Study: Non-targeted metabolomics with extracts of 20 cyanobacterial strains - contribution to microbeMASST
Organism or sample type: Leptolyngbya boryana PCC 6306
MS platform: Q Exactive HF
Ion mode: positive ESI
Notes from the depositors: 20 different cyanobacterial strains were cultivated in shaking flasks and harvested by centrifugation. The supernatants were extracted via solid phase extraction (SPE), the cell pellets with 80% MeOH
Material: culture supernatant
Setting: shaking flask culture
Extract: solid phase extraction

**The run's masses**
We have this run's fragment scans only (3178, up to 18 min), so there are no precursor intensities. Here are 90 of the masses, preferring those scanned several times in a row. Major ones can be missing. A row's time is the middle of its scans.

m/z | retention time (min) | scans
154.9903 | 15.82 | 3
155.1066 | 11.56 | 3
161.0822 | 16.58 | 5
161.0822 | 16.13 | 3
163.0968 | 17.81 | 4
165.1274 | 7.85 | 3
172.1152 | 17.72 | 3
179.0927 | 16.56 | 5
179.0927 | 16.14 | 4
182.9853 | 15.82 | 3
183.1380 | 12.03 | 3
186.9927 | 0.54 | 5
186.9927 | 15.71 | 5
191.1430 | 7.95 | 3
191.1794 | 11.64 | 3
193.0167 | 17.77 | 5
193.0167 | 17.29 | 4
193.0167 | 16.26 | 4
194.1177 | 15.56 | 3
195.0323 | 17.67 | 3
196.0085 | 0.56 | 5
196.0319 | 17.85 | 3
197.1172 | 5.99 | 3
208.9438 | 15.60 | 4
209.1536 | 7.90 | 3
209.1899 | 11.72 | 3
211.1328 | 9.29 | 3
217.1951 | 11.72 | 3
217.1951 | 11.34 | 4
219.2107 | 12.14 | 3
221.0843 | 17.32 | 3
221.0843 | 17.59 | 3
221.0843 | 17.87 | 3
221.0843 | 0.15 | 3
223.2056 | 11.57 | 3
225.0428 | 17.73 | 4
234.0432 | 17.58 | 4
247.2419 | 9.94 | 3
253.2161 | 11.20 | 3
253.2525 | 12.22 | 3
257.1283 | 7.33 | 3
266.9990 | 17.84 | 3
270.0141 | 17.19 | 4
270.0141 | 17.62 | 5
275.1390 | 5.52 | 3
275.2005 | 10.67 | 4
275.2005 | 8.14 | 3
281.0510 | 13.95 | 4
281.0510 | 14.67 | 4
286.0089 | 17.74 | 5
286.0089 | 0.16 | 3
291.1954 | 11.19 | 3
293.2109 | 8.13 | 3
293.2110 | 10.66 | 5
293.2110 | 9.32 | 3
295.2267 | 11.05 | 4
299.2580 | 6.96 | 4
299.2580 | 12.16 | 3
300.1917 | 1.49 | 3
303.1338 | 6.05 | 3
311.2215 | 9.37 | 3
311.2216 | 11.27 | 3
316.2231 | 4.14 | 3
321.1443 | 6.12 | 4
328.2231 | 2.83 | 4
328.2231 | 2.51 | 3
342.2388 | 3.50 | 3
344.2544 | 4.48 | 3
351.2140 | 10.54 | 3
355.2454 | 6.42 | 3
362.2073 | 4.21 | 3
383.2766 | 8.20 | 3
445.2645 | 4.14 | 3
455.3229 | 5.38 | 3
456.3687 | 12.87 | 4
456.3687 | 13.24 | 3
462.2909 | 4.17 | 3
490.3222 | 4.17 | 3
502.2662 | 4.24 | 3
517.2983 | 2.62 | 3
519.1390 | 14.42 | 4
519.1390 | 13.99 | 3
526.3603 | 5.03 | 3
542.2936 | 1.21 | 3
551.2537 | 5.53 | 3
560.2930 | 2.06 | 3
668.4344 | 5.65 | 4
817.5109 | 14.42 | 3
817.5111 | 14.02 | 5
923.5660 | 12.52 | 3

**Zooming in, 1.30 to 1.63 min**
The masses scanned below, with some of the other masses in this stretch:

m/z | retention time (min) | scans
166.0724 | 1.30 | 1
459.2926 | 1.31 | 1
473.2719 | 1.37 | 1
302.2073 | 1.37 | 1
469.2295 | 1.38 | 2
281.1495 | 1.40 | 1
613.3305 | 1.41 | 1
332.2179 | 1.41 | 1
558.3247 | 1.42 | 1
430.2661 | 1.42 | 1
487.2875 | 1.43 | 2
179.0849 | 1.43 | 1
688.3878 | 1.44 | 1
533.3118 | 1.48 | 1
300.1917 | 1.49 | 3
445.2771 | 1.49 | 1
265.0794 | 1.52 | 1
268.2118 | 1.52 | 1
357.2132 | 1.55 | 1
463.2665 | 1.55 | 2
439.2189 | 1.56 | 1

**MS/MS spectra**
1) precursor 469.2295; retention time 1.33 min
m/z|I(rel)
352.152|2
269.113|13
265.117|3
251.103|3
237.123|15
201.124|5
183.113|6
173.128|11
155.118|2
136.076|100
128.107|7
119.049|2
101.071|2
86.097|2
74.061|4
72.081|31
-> Fragment formulas: 269.113 C12H17N2O5+, 183.113 C9H15N2O2+, 173.128 C8H17N2O2+, 136.076 C8H10NO+, 128.107 C7H14NO+, 72.081 C4H10N+. C21H33N4O8+; most likely C21H32N4O8 as [M+H]+. No structure assigned. (p = 0.94) Class: Polypeptides.

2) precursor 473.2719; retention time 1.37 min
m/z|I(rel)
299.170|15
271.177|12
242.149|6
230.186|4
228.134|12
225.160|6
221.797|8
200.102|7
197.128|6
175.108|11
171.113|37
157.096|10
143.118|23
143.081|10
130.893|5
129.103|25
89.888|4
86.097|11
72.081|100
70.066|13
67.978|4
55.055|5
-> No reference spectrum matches. Tentative formulas, best first: C20H37N6O7+ 0.12. Small ions: 171.113 C8H15N2O2+, 143.118 C7H15N2O+, 129.103 C6H13N2O+, 72.081 C4H10N+, 70.066 C4H8N+.

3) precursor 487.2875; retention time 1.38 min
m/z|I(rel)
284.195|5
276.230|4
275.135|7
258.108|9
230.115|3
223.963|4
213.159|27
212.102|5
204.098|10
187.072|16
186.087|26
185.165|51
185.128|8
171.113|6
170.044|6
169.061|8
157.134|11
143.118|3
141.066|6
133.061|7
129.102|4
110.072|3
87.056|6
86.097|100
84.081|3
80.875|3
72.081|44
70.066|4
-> Peaks explained: 185.165 C10H21N2O+, 86.097 C5H12N+. C21H39N6O7+; most likely C21H38N6O7 as [M+H]+. No structure assigned. (p = 0.87)

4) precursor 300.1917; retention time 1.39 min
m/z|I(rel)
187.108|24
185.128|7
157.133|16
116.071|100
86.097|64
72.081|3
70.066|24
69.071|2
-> Assigned ions: 187.108 C8H15N2O3+, 116.071 C5H10NO2+, 86.097 C5H12N+, 70.066 C4H8N+. C14H26N3O4+; most likely C14H25N3O4 as [M+H]+. No structure assigned. (p = 0.99). Class: Carboxylic acids and derivatives.
Ranked candidates for C14H25N3O4 [M+H]+:
  Ala-Ile-Pro, CCC(C)C(NC(=O)C(C)N)C(=O)N1CCCC1C(=O)O 0.11
  Ala-Leu-Pro, CC(C)CC(NC(=O)C(C)N)C(=O)N1CCCC1C(=O)O 0.09
  other 0.80

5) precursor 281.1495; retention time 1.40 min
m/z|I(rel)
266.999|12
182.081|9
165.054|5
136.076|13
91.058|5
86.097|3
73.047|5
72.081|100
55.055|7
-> Fragment formulas: 182.081 C9H12NO3+, 136.076 C8H10NO+, 72.081 C4H10N+. Neutral formula C14H20N2O4 ([M+H]+); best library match Val-Tyr, SMILES CC(C)C(N)C(=O)NC(Cc1ccc(O)cc1)C(=O)O. Class: Organic acids and derivatives / Carboxylic acids and derivatives.

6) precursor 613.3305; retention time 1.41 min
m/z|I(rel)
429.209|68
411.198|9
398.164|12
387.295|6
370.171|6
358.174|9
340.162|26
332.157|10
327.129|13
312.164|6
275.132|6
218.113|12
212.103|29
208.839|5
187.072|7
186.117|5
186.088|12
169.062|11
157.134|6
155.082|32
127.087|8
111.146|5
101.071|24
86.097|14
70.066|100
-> C26H45N8O9+; most likely C26H44N8O9 as [M+H]+. No structure assigned. (p = 0.98)

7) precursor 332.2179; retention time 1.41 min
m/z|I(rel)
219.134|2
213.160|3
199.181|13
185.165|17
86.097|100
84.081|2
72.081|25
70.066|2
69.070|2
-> C15H30N3O5+; most likely C15H29N3O5 as [M+H]+. No structure assigned. (p = 0.99). Class: Polypeptides.
Ranked candidates for C15H29N3O5 [M+H]+:
  Ile-Ile-Ser, CCC(C)C(N)C(=O)NC(C(=O)NC(CO)C(=O)O)C(C)CC 0.09
  Ile-Leu-Ser, CCC(C)C(N)C(=O)NC(CC(C)C)C(=O)NC(CO)C(=O)O 0.08
  Leu-Ile-Ser, CCC(C)C(NC(=O)C(N)CC(C)C)C(=O)NC(CO)C(=O)O 0.07
  Leu-Leu-Ser, CC(C)CC(N)C(=O)NC(CC(C)C)C(=O)NC(CO)C(=O)O 0.05
  other 0.71

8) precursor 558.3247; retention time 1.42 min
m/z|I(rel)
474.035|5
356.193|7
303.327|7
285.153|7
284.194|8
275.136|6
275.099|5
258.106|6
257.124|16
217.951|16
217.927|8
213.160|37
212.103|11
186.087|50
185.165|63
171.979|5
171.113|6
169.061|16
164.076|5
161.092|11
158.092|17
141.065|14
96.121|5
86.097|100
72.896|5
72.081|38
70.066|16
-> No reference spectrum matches. No confident formula. Small ions: 86.097 C5H12N+, 72.081 C4H10N+, 70.066 C4H8N+.

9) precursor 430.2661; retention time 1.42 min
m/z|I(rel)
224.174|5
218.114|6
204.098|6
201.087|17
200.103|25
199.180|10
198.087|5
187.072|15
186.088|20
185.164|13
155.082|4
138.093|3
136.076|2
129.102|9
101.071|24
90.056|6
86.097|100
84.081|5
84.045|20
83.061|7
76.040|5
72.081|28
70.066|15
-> C19H36N5O6+; most likely C19H35N5O6 as [M+H]+. No structure assigned. (p = 0.96)

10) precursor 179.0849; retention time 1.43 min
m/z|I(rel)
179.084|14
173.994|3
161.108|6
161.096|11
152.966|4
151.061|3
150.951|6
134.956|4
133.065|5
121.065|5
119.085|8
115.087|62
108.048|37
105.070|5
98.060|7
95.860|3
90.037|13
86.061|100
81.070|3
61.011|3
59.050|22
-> Assigned product ions: 115.087 C5H11N2O+, 108.048 C3H10NOS+, 86.061 C4H8NO+, 59.050 C3H7O+. C6H15N2O2S+; most likely C6H14N2O2S as [M+H]+. No structure assigned. (p = 0.97).
Ranked candidates for C6H14N2O2S [M+H]+:
  3-amino-N-(2-methylsulfinylethyl)propanamide, C[S+]([O-])CCNC(=O)CCN (in silico) 0.19
  other 0.81

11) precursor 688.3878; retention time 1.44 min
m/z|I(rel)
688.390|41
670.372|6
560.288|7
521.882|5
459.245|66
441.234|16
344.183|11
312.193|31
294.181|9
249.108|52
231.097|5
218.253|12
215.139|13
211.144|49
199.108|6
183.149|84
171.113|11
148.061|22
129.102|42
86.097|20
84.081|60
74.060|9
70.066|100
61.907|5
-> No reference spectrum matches. No confident formula. Small ions: 148.061 C5H10NO4+, 129.102 C6H13N2O+, 86.097 C5H12N+, 84.081 C5H10N+, 70.066 C4H8N+.

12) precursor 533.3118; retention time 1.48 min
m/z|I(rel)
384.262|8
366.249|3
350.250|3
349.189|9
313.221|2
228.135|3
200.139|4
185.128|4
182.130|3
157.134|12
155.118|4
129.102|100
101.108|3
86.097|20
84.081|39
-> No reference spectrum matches. No confident formula. Small ions: 157.134 C8H17N2O+, 129.102 C6H13N2O+, 86.097 C5H12N+, 84.081 C5H10N+.

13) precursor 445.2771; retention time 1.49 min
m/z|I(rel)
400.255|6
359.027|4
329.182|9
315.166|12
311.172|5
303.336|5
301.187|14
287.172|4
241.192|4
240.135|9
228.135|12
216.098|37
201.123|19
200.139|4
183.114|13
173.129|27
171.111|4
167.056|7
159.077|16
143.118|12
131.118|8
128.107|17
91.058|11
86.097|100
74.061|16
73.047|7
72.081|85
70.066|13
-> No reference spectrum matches. Tentative formulas, best first: C19H37N6O6+ 0.20. Small ions: 173.129 C8H17N2O2+, 159.077 C6H11N2O3+, 128.107 C7H14NO+, 86.097 C5H12N+, 72.081 C4H10N+.

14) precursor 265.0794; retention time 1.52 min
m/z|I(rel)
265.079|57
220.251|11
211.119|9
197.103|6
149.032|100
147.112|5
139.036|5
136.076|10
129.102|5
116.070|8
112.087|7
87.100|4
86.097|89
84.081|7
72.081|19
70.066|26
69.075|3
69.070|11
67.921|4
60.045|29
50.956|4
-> Fragment formulas: 149.032 C5H6N2NaO2+, 86.097 C5H12N+, 72.081 C4H10N+, 70.066 C4H8N+, 69.070 C5H9+, 60.045 C2H6NO+. Tentatively Thymidine, Cc1cn(C2CC(O)C(CO)O2)c(=O)[nH]c1=O or a related isomer (C10H14N2O5, [M+Na]+). (p = 0.69).
Ranked candidates for C10H14N2O5 [M+Na]+:
  Thymidine, Cc1cn(C2CC(O)C(CO)O2)c(=O)[nH]c1=O 0.45
  Cc1cn(C2OCC(O)C2CO)c(=O)nc1O 0.04
  other 0.51

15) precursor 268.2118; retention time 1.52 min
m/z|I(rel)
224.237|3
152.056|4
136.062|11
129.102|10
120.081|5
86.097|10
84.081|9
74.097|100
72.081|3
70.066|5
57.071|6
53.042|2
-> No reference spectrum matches. No confident formula. Small ions: 129.102 C6H13N2O+, 84.081 C5H10N+, 74.097 C4H12N+.

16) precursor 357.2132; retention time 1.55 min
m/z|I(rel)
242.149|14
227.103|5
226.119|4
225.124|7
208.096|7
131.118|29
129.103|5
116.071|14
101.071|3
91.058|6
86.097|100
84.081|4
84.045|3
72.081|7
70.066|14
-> Assigned product ions: 131.118 C6H15N2O+, 116.071 C5H10NO2+, 86.097 C5H12N+, 70.066 C4H8N+. C16H29N4O5+; most likely C16H28N4O5 as [M+H]+. No structure assigned. (p = 0.95).
Ranked candidates for C16H28N4O5 [M+H]+:
  Ile-Gln-Pro, CCC(C)C(N)C(=O)NC(CCC(N)=O)C(=O)N1CCCC1C(=O)O 0.29
  Leu-Gln-Pro, CC(C)CC(N)C(=O)NC(CCC(N)=O)C(=O)N1CCCC1C(=O)O 0.06
  other 0.65

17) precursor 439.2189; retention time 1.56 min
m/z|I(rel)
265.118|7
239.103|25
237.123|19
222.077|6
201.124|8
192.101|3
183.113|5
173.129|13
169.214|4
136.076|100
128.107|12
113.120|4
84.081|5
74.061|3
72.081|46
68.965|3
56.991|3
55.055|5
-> C20H31N4O7+; most likely C20H30N4O7 as [M+H]+. No structure assigned. (p = 0.98). Class: Polypeptides.
Ranked candidates for C20H30N4O7 [M+H]+:
  CC(C)C(N)C(=O)NC(C(=O)NC(Cc1ccc(O)cc1)C(=O)NCC(=O)O)C(C)O (in silico) 0.14
  other 0.86

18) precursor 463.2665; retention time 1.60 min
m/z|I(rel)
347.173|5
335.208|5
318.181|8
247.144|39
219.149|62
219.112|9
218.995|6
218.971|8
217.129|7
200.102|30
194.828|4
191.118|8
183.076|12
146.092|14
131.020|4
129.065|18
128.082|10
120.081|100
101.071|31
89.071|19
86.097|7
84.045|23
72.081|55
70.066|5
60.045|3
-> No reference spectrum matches. Tentative formulas, best first: C22H35N6O5+ 0.15. Small ions: 120.081 C8H10N+, 101.071 C4H9N2O+, 89.071 C3H9N2O+, 84.045 C4H6NO+, 72.081 C4H10N+.

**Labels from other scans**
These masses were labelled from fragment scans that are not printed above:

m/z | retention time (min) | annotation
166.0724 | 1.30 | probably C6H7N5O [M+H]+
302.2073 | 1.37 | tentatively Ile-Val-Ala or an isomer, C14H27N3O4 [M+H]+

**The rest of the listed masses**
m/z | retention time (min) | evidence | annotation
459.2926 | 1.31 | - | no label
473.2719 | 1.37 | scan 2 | no label
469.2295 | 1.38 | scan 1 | probably C21H32N4O8 [M+H]+
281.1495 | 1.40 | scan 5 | putatively Val-Tyr, C14H20N2O4 [M+H]+
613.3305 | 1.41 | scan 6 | probably C26H44N8O9 [M+H]+
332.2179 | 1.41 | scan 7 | probably C15H29N3O5 [M+H]+
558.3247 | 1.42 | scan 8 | no label
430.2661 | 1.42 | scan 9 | probably C19H35N5O6 [M+H]+
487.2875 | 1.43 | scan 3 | probably C21H38N6O7 [M+H]+
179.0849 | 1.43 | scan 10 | probably C6H14N2O2S [M+H]+
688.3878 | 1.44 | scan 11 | no label
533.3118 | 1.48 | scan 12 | no label
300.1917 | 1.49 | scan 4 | probably C14H25N3O4 [M+H]+
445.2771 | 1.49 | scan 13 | no label
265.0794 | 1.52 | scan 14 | tentatively Thymidine or an isomer, C10H14N2O5 [M+Na]+
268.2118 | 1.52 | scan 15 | no label
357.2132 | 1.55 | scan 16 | probably C16H28N4O5 [M+H]+
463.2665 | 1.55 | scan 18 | no label
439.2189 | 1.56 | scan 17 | probably C20H30N4O7 [M+H]+